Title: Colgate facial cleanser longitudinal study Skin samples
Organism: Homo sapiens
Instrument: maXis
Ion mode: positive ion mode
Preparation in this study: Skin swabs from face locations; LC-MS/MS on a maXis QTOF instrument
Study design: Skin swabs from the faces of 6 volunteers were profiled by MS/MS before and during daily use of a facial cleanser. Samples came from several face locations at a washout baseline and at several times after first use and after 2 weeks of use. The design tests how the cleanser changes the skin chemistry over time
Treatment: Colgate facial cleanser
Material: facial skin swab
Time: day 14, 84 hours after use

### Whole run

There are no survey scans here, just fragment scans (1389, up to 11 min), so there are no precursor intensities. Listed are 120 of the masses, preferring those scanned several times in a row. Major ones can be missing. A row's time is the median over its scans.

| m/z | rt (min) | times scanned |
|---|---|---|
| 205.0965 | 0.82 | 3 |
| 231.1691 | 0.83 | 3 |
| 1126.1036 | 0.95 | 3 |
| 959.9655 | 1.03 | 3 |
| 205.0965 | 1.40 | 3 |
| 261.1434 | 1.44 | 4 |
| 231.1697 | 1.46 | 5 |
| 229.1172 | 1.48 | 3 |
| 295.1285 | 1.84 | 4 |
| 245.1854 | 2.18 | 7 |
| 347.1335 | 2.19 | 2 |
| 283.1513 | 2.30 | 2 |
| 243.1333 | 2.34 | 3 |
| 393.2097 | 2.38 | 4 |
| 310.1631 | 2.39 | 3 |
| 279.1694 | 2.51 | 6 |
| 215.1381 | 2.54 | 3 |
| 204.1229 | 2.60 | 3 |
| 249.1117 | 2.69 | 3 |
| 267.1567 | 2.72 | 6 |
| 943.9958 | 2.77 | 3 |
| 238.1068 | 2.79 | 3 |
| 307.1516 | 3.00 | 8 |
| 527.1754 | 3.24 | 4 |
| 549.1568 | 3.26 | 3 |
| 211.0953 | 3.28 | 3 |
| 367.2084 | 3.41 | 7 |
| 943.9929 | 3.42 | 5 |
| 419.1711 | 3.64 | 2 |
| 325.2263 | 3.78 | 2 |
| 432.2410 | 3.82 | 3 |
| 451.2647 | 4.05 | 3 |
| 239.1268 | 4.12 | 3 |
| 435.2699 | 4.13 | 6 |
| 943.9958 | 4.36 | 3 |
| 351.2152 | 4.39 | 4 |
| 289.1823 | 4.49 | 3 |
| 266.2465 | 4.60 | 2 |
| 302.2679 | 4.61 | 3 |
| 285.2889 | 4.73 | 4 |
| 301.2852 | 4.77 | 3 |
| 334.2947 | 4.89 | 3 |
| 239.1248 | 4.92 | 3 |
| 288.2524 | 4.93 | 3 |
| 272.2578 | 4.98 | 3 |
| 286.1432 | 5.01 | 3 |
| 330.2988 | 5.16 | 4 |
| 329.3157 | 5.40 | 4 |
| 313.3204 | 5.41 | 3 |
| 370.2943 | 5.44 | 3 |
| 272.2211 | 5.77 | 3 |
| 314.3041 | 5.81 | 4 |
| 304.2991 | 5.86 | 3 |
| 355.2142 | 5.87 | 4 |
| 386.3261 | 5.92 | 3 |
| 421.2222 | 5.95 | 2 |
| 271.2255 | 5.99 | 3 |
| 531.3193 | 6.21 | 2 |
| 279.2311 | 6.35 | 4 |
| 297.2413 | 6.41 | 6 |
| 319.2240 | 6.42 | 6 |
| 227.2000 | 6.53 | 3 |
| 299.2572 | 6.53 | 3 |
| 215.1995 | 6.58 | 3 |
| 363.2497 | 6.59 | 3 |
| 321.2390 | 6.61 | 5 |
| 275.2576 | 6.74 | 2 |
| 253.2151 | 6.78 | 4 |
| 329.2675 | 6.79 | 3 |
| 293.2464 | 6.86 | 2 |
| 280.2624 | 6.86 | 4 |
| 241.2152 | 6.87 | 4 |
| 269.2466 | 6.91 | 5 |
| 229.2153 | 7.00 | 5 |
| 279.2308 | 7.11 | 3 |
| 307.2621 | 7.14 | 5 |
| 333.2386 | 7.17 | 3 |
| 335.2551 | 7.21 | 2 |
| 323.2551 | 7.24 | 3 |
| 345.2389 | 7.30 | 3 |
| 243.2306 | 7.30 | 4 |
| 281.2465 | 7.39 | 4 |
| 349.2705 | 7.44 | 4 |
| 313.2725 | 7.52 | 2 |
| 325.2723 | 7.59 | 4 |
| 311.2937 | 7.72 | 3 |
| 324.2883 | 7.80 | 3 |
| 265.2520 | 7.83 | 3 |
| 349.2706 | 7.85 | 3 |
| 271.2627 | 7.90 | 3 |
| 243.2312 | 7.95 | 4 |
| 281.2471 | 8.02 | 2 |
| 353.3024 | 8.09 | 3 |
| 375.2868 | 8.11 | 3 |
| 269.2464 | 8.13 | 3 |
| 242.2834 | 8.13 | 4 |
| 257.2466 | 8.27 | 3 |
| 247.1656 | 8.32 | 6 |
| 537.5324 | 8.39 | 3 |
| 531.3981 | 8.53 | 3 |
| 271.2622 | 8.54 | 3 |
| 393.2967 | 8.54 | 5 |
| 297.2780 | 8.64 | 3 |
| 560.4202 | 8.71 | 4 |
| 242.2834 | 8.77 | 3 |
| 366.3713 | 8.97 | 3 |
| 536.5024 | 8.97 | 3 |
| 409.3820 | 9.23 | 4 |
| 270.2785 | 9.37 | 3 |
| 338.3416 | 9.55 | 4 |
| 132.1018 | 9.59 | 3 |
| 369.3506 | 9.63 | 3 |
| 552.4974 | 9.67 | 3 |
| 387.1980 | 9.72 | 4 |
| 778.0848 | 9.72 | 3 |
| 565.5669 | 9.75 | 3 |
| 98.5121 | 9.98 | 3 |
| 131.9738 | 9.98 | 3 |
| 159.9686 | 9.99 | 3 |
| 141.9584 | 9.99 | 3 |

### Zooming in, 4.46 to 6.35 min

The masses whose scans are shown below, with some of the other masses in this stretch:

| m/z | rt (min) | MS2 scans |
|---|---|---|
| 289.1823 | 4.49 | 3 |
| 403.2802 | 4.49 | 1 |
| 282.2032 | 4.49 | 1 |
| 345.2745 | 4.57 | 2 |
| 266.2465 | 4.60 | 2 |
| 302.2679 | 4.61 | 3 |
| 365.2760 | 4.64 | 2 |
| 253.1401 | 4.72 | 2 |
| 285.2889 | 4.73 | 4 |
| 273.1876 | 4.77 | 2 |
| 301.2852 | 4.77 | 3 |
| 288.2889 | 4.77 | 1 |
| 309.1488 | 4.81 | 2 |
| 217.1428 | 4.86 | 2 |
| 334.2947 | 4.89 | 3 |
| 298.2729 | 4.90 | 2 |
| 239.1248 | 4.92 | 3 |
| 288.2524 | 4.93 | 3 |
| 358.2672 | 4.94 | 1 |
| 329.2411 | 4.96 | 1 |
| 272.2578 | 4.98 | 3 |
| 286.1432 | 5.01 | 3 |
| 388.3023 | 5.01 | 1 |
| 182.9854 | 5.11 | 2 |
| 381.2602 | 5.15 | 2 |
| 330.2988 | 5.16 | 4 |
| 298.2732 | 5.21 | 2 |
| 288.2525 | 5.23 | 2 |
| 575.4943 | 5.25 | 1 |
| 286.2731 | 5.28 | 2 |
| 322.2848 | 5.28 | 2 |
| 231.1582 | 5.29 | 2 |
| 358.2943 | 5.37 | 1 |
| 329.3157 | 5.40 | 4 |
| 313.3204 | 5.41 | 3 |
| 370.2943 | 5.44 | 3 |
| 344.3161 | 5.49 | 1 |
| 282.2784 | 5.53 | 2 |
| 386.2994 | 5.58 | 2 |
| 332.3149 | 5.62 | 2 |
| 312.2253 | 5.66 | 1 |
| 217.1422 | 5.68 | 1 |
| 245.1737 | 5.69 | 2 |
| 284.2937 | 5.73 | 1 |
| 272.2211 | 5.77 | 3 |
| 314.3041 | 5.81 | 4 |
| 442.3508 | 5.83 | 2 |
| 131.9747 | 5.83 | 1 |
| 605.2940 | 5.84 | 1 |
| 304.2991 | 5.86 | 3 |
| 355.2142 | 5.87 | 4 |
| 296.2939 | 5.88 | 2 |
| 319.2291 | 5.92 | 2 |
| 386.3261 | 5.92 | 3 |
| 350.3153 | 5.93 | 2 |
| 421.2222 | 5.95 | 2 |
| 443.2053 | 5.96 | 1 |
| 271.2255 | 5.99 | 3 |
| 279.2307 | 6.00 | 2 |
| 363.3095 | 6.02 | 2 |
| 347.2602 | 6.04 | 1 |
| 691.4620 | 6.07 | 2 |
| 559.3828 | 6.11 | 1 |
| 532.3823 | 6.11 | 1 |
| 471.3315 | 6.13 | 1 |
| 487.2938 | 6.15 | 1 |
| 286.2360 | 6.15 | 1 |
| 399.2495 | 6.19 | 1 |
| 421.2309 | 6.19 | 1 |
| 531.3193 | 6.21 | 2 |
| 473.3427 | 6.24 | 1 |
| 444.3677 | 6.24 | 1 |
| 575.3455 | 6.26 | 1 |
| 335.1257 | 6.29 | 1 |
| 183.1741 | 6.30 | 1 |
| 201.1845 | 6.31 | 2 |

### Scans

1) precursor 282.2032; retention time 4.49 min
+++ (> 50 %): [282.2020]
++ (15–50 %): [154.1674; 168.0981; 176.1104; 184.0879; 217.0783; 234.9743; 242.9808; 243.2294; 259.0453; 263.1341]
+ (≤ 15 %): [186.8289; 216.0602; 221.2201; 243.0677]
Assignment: Tentative composition C14H29NNaO3+. This ion alone may not settle the call. Much of the strong signal is not assigned to this ion.

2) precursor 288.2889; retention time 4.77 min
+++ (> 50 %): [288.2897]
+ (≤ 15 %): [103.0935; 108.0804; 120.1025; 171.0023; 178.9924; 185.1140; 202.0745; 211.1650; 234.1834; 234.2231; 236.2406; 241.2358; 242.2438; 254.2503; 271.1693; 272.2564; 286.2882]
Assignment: Tentative composition C17H38NO2+.

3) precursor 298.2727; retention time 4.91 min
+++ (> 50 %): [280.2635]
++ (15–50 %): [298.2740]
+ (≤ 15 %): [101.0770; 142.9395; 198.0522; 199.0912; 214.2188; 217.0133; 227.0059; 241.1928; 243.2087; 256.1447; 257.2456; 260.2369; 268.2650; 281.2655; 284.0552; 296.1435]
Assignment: Ion formula C18H36NO2+; adduct and structure open.
Candidates for C18H35NO2 [M+H]+, with the chance of each:
3-dehydrosphingosine, CCCCCCCCCCCCCC=CC(=O)C(N)CO (0.07)
Cassine, CC(=O)CCCCCCCCCCC1CCC(O)C(C)N1 (0.05)
none of these (0.88)
Assigned peaks:
257.2456 C16H33O2+ loss of C2H3N
268.2650 C17H34NO+ loss of CH2O
280.2635 C18H34NO+ loss of H2O
298.2740 C18H36NO2+ (precursor)

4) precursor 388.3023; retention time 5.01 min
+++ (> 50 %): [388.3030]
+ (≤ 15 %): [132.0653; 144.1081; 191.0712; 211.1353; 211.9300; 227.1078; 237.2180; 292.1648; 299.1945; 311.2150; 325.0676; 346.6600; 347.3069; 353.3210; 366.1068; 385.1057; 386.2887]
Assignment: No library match. No confident formula. By mass alone: 132.0653 C5H10NO3+.

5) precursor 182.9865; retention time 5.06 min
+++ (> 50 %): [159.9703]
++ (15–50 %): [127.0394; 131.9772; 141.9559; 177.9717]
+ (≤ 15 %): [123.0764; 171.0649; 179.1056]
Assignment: Likely inorganic or metal-containing ion.

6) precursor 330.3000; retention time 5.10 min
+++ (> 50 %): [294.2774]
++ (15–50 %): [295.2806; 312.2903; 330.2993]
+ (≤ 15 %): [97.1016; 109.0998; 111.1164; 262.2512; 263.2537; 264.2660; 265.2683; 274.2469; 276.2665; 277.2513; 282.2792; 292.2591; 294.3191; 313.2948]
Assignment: Ion C19H40NO3+, likely [M+H]+ of C19H39NO3; structure open.
Assigned peaks:
262.2512 C18H32N+
264.2660 C18H34N+
276.2665 C19H34N+ loss of 3 H2O
294.2774 C19H36NO+ loss of 2 H2O
312.2903 C19H38NO2+ loss of H2O
330.2993 C19H40NO3+ (precursor)

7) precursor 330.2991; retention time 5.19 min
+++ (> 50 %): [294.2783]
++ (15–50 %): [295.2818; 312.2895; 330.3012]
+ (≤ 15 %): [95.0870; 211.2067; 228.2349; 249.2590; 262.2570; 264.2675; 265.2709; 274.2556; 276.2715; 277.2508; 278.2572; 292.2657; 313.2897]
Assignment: Ion C19H40NO3+, likely [M+H]+ of C19H39NO3; structure open.
Assigned peaks:
264.2675 C18H34N+
277.2508 C19H33O+ loss of 2 H2O + NH3
294.2783 C19H36NO+ loss of 2 H2O
312.2895 C19H38NO2+ loss of H2O
330.3012 C19H40NO3+ (precursor)

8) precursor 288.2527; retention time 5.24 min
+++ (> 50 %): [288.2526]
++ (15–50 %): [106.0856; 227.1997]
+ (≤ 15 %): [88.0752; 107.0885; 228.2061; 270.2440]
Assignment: Ion formula C16H34NO3+; adduct and structure open.
Assigned peaks:
88.0752 C4H10NO+
106.0856 C4H12NO2+
227.1997 C14H27O2+ loss of C2H7NO
270.2440 C16H32NO2+ loss of H2O
288.2526 C16H34NO3+ (precursor)

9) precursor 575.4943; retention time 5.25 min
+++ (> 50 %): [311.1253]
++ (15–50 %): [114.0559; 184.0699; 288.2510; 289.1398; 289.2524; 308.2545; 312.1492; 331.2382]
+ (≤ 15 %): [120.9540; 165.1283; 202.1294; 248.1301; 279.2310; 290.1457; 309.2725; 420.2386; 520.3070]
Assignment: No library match. No confident formula. By mass alone: 165.1283 C11H17O+, 114.0559 C5H8NO2+.

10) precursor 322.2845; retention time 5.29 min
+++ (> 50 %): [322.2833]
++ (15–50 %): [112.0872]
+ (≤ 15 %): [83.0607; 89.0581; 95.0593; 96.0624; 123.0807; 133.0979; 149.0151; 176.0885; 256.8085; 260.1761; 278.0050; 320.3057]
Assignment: Ion C19H36N3O+, likely [M+H]+ of C19H35N3O; structure open. Likely class: Fatty Acyls.
Candidates for C19H35N3O [M+H]+, with the chance of each:
histamine-C14:0, CCCCCCCCCCCCCC(=O)NCCc1ncc[nH]1 (0.17)
none of these (0.83)
Assigned peaks:
83.0607 C4H7N2+
95.0593 C5H7N2+
112.0872 C5H10N3+
123.0807 C8H11O+
322.2833 C19H36N3O+ (precursor)

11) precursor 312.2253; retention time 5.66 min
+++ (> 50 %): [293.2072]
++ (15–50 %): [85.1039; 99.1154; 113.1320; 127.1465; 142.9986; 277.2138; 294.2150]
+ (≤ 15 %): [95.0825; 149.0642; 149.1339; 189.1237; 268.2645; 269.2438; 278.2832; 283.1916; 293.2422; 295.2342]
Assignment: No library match. Formula candidates: C16H30N3O3+ 0.19. Precursor loses H2O to 294.2150. By mass alone: 127.1465 C9H19+, 113.1320 C8H17+, 99.1154 C7H15+.

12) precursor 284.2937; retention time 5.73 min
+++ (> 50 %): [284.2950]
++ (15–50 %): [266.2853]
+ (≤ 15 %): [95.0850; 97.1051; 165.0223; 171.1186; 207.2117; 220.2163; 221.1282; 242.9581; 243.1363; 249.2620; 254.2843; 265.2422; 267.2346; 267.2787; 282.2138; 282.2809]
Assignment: Ion C18H38NO+, likely [M+H]+ of C18H37NO; structure open.

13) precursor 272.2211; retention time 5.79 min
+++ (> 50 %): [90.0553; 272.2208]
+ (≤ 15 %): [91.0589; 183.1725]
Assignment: Ion formula C15H30NO3+; adduct and structure open. Likely class: Carboxylic acids and derivatives.
Assigned peaks:
90.0553 C3H8NO2+
272.2208 C15H30NO3+ (precursor)

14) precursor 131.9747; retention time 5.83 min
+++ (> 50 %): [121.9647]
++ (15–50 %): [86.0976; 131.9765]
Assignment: Reads as iron adduct ion (FeC2H6NO2+). This scan alone may not settle the call.

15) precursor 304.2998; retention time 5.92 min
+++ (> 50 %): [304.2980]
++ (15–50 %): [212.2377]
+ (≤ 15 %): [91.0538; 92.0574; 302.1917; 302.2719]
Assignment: Ion formula C21H38N+; adduct and structure open.
Assigned peaks:
91.0538 C7H7+
212.2377 C14H30N+ loss of C7H8
304.2980 C21H38N+ (precursor)

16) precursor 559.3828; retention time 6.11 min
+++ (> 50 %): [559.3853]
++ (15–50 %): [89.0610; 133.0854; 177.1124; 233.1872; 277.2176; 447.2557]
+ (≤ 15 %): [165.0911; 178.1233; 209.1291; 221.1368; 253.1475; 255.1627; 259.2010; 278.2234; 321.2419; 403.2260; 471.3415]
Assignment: Tentative composition C30H55O9+. Likely class: Phenol ethers.
Candidates for C30H54O9 [M+H]+, with the chance of each:
Anapoe-X-114, CC(C)(C)CC(C)(C)c1ccc(OCCOCCOCCOCCOCCOCCOCCOCCO)cc1 (0.15)
CCCCCCCCc1ccc(OCCOCCOCCOCCOCCOCCOCCOCCO)cc1 (0.13)
CCCCCCCCCCc1ccc(OC(O)COCCOCCOCCOCCOCCOCCO)cc1 (0.05)
none of these (0.67)
Assigned peaks:
133.0854 C6H13O3+
165.0911 C10H13O2+
177.1124 C8H17O4+
221.1368 C10H21O5+
277.2176 C18H29O2+
321.2419 C20H33O3+
447.2557 C22H39O9+
559.3853 C30H55O9+ (precursor)

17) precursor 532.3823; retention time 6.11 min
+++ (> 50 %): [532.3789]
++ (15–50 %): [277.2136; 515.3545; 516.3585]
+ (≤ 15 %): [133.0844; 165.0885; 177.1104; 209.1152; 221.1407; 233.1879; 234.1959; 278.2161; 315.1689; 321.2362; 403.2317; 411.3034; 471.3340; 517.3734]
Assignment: Likely CC(C)(C)CC(C)(C)c1ccc(OCCOCCOCCOCCOCCOCCOCCO)cc1 (C28H50O8, [M+NH4]+). Likely class: Benzene and substituted derivatives.
Candidates for C28H50O8 [M+NH4]+, with the chance of each:
CC(C)(C)CC(C)(C)c1ccc(OCCOCCOCCOCCOCCOCCOCCO)cc1 (0.74)
CCCCCC(C)(C)c1ccc(OCCOCCOCCOCCOCCOCCOCCO)cc1 (0.04)
none of these (0.22)
Assigned peaks:
209.1152 C12H17O3+
233.1879 C16H25O+
277.2136 C18H29O2+
403.2317 C20H35O8+
471.3340 C26H47O7+ loss of C2H7NO
515.3545 C28H51O8+ loss of NH3
532.3789 C28H54NO8+ (precursor)

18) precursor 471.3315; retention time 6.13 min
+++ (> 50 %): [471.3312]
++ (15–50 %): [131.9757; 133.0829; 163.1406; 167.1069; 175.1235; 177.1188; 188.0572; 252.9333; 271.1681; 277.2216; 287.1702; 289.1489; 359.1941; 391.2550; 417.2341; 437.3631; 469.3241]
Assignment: Ion formula C26H47O7+; adduct and structure open. This scan alone may not settle the call. Much of the strong signal is not assigned to this ion.

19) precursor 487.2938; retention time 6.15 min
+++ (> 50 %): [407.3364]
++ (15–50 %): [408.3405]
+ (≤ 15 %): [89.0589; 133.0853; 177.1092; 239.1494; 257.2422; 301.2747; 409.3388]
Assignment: Likely C12-alkyl-5-ethoxy-sulfate, CCCCCCCCCCCCOCCOCCOCCOCCOCCOS(=O)(=O)O or a close isomer (C22H46O9S, [M+H]+).
Assigned peaks:
89.0589 C4H9O2+
133.0853 C6H13O3+
239.1494 C10H23O6+
407.3364 C22H47O6+ loss of SO3

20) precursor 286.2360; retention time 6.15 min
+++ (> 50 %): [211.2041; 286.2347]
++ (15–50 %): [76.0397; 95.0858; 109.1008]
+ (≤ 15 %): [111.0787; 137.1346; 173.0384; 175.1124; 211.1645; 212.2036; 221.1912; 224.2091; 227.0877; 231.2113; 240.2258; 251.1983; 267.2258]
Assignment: Likely Gly-C14:0, CCCCCCCCCCCCCC(=O)NCC(=O)O or a close isomer (C16H31NO3, [M+H]+). Likely class: Carboxylic acids and derivatives.
Assigned peaks:
76.0397 C2H6NO2+
95.0858 C7H11+
109.1008 C8H13+
211.2041 C14H27O+ loss of C2H5NO2
221.1912 C15H25O+
251.1983 C16H27O2+ loss of H2O + NH3
286.2347 C16H32NO3+ (precursor)

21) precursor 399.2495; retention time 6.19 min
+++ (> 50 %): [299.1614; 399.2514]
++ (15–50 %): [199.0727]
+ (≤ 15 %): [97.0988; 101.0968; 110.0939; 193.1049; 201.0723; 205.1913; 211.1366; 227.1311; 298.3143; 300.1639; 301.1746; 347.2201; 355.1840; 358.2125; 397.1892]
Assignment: [M+H]+ of C18H39O7P; a weak lead is Tri(butoxyethyl)phosphate, CCCCOCCOP(=O)(OCCOCCCC)OCCOCCCC or something close to it. Likely class: Organic phosphoric acids and derivatives.
Candidates for C18H39O7P [M+H]+, with the chance of each:
Tri(butoxyethyl)phosphate, CCCCOCCOP(=O)(OCCOCCCC)OCCOCCCC (0.57)
tris[1-(2-methylpropoxy)ethyl] phosphate, CC(C)COC(C)OP(=O)(OC(C)OCC(C)C)OC(C)OCC(C)C (0.09)
tris(1-propoxypropyl) phosphate, CCCOC(CC)OP(=O)(OC(CC)OCCC)OC(CC)OCCC (0.06)
none of these (0.28)
Assigned peaks:
101.0968 C6H13O+
199.0727 C6H16O5P+
299.1614 C12H28O6P+
399.2514 C18H40O7P+ (precursor)

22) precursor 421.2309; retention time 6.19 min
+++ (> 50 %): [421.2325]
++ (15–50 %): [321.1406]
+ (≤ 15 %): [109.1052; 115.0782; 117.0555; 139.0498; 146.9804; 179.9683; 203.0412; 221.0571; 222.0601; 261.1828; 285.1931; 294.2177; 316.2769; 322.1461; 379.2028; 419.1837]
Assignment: Elutes with scan 21, and together they fit one molecule, C18H39O7P, as [M+H]+ there and [M+Na]+ here. [M+Na]+ of C18H39O7P; best candidate, uncertain: Tri(butoxyethyl)phosphate, CCCCOCCOP(=O)(OCCOCCCC)OCCOCCCC.
Candidates for C18H39O7P [M+Na]+, with the chance of each:
Tri(butoxyethyl)phosphate, CCCCOCCOP(=O)(OCCOCCCC)OCCOCCCC (0.68)
none of these (0.32)
Assigned peaks:
117.0555 C5H9O3+
146.9804 C2H5NaO4P+
321.1406 C12H27NaO6P+
421.2325 C18H39NaO7P+ (precursor)

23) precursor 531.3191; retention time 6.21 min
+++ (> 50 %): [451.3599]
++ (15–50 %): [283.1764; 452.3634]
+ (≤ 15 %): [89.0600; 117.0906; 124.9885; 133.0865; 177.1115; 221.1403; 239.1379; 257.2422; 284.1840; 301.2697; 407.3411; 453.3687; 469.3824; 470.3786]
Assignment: Ion C24H51O10S+, likely [M+H]+ of C24H50O10S; structure open. This scan alone may not settle the call.
Candidates for C24H50O10S [M+H]+, with the chance of each:
CCCCCCCCCCCCOCCOCCOCCOCCOCCOCCOS(=O)(=O)O (0.24)
none of these (0.76)
Assigned peaks:
89.0600 C4H9O2+
133.0865 C6H13O3+
177.1115 C8H17O4+
283.1764 C12H27O7+
451.3599 C24H51O7+ loss of SO3

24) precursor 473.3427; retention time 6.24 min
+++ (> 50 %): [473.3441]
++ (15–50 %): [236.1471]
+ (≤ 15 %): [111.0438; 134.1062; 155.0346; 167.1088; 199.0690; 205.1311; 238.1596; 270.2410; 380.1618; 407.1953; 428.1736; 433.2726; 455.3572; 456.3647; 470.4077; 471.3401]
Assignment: Tentative composition C26H49O7+. This scan alone may not settle the call.

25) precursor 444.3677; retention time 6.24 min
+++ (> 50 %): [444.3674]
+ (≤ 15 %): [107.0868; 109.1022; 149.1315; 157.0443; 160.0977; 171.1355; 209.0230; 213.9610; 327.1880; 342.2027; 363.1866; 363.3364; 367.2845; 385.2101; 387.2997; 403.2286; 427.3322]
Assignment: Tentative composition C25H50NO5+. This scan alone may not settle the call.

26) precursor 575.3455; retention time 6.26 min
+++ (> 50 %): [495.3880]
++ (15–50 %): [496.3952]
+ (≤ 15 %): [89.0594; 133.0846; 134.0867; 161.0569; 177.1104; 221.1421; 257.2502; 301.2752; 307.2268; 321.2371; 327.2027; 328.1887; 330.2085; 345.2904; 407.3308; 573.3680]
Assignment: Tentative composition C26H55O11S+. This scan alone may not settle the call.
Candidates for C26H54O11S [M+H]+, with the chance of each:
CCCCCCCCCCCCOCCOCCOCCOCCOCCOCCOCCOS(=O)(=O)O (0.24)
none of these (0.76)
Assigned peaks:
89.0594 C4H9O2+
133.0846 C6H13O3+
177.1104 C8H17O4+
301.2752 C18H37O3+
307.2268 C19H31O3+
327.2027 C14H31O8+
495.3880 C26H55O8+ loss of SO3

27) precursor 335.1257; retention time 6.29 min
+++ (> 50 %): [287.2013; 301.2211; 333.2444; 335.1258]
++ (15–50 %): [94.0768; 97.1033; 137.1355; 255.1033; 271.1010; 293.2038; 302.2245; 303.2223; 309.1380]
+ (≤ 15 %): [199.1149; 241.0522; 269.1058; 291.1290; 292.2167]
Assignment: Ion formula C19H20NaO4+; adduct and structure open. This ion alone may not settle the call. Much of the strong signal is not assigned to this ion.

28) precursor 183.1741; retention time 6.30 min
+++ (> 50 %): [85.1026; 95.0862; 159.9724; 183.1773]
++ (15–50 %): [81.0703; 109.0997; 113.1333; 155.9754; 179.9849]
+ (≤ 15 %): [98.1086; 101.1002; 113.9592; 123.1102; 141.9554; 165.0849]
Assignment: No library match. No confident formula. By mass alone: 113.1333 C8H17+, 95.0862 C7H11+, 81.0703 C6H9+.

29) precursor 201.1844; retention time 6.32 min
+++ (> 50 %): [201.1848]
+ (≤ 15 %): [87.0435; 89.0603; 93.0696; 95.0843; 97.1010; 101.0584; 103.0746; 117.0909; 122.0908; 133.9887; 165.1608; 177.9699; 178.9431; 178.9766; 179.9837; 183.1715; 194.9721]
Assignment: Ion C12H25O2+, likely [M+H]+ of C12H24O2; structure open.
Candidates for C12H24O2 [M+H]+, with the chance of each:
Methyl undecanoate, CCCCCCCCCCC(=O)OC (0.21)
Decyl acetate, CCCCCCCCCCOC(C)=O (0.15)
none of these (0.64)
Assigned peaks:
87.0435 C4H7O2+
93.0696 C7H9+
95.0843 C7H11+
97.1010 C7H13+
101.0584 C5H9O2+
103.0746 C5H11O2+ loss of C7H14
117.0909 C6H13O2+ loss of C6H12
201.1848 C12H25O2+ (precursor)

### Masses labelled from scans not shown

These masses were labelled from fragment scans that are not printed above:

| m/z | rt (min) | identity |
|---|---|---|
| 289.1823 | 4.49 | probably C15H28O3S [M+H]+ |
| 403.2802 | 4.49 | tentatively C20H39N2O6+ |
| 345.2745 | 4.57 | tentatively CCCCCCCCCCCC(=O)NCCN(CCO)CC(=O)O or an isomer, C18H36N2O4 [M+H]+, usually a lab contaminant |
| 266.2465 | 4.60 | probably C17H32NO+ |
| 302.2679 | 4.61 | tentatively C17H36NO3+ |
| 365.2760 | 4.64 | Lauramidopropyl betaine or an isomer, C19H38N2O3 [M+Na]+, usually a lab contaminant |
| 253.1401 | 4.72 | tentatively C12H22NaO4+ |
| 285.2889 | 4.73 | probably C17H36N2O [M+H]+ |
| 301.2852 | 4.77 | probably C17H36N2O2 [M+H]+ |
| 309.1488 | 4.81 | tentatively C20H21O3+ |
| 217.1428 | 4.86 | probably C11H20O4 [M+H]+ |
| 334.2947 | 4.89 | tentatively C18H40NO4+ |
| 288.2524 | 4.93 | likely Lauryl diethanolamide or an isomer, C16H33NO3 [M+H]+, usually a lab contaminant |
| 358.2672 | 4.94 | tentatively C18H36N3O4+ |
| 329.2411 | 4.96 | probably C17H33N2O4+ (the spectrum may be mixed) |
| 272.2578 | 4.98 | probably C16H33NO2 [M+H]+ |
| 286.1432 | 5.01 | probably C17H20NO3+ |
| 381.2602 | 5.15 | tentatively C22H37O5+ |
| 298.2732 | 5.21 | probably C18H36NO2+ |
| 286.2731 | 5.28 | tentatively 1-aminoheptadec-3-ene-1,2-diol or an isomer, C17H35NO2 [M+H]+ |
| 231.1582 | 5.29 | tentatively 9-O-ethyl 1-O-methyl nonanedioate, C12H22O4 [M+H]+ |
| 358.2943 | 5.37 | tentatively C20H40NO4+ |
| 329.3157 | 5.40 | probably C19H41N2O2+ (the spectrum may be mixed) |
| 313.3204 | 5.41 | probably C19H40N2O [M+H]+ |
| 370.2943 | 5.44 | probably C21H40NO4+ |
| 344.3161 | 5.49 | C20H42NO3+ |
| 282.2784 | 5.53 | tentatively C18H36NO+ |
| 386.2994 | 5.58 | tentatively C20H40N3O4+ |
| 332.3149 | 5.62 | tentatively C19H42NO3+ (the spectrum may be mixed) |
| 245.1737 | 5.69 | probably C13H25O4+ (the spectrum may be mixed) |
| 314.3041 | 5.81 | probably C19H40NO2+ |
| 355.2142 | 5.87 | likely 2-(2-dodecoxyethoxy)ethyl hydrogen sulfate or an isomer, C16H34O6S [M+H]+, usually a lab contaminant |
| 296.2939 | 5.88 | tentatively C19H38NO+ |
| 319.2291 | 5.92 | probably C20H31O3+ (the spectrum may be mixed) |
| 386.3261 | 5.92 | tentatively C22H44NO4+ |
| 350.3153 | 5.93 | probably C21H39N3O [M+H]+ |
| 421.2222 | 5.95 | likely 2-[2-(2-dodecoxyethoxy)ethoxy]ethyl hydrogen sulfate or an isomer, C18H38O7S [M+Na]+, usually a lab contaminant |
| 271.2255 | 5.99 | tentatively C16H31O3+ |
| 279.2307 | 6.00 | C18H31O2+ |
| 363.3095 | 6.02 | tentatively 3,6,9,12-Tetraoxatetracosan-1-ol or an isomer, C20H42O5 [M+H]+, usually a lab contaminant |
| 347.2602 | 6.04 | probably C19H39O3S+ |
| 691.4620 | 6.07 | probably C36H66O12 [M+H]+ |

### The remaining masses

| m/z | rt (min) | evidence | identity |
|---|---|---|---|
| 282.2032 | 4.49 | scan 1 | tentatively C14H29NNaO3+ (the spectrum may be mixed) |
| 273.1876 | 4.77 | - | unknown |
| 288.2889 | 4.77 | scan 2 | tentatively C17H38NO2+ |
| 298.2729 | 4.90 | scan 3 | C18H36NO2+ |
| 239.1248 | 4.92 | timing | probably [M+Na]+ of the molecule that gives 217.1428 (C11H20O4) |
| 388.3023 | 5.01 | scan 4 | unknown |
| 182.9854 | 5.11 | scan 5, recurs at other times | probably an inorganic or metal-containing ion (perhaps background, or a peak's tail) |
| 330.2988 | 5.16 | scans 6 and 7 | probably C19H39NO3 [M+H]+ |
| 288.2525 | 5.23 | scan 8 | C16H34NO3+ |
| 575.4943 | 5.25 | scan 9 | unknown |
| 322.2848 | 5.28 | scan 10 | probably C19H35N3O [M+H]+ |
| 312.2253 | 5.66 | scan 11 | unknown |
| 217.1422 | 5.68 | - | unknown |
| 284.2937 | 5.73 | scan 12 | probably C18H37NO [M+H]+ |
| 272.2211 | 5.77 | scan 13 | C15H30NO3+ |
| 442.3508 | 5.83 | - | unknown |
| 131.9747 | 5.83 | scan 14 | probably an iron adduct ion |
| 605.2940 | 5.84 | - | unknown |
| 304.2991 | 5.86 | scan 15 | C21H38N+ |
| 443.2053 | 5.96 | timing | probably [M+2Na-H]+ of the molecule that gives 421.2222 (C18H38O7S), usually a lab contaminant |
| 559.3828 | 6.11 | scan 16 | tentatively C30H55O9+ |
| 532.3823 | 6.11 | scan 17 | likely CC(C)(C)CC(C)(C)c1ccc(OCCOCCOCCOCCOCCOCCOCCO)cc1, C28H50O8 [M+NH4]+, usually a lab contaminant |
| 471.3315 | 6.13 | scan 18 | probably C26H47O7+ (the spectrum may be mixed) |
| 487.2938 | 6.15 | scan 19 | likely C12-alkyl-5-ethoxy-sulfate or an isomer, C22H46O9S [M+H]+, usually a lab contaminant |
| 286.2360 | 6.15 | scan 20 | likely Gly-C14:0 or an isomer, C16H31NO3 [M+H]+ |
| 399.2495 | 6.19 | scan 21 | tentatively Tri(butoxyethyl)phosphate or an isomer, C18H39O7P [M+H]+, usually a lab contaminant |
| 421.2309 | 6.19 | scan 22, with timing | probably [M+Na]+ of the molecule that gives 399.2495 (tentatively Tri(butoxyethyl)phosphate or an isomer), usually a lab contaminant |
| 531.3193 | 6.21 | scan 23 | probably C24H50O10S [M+H]+ |
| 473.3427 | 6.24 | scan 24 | tentatively C26H49O7+ |
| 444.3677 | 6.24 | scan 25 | tentatively C25H50NO5+ |
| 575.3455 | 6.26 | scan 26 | tentatively C26H55O11S+ |
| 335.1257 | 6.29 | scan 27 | probably C19H20NaO4+ (the spectrum may be mixed) |
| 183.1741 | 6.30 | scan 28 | unknown |
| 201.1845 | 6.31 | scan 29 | probably C12H24O2 [M+H]+ |

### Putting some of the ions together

- At 4.86 min, 2 masses probably come from one molecule, C11H20O4: 217.1428 [M+H]+ and 239.1248 [M+Na]+.
- At 5.95 min, 2 masses probably come from one molecule, likely 2-[2-(2-dodecoxyethoxy)ethoxy]ethyl hydrogen sulfate or an isomer (C18H38O7S), usually a lab contaminant: 421.2222 [M+Na]+ and 443.2053 [M+2Na-H]+.
- At 6.19 min, 2 masses probably come from one molecule, tentatively Tri(butoxyethyl)phosphate or an isomer (C18H39O7P), usually a lab contaminant: 399.2495 [M+H]+ and 421.2309 [M+Na]+.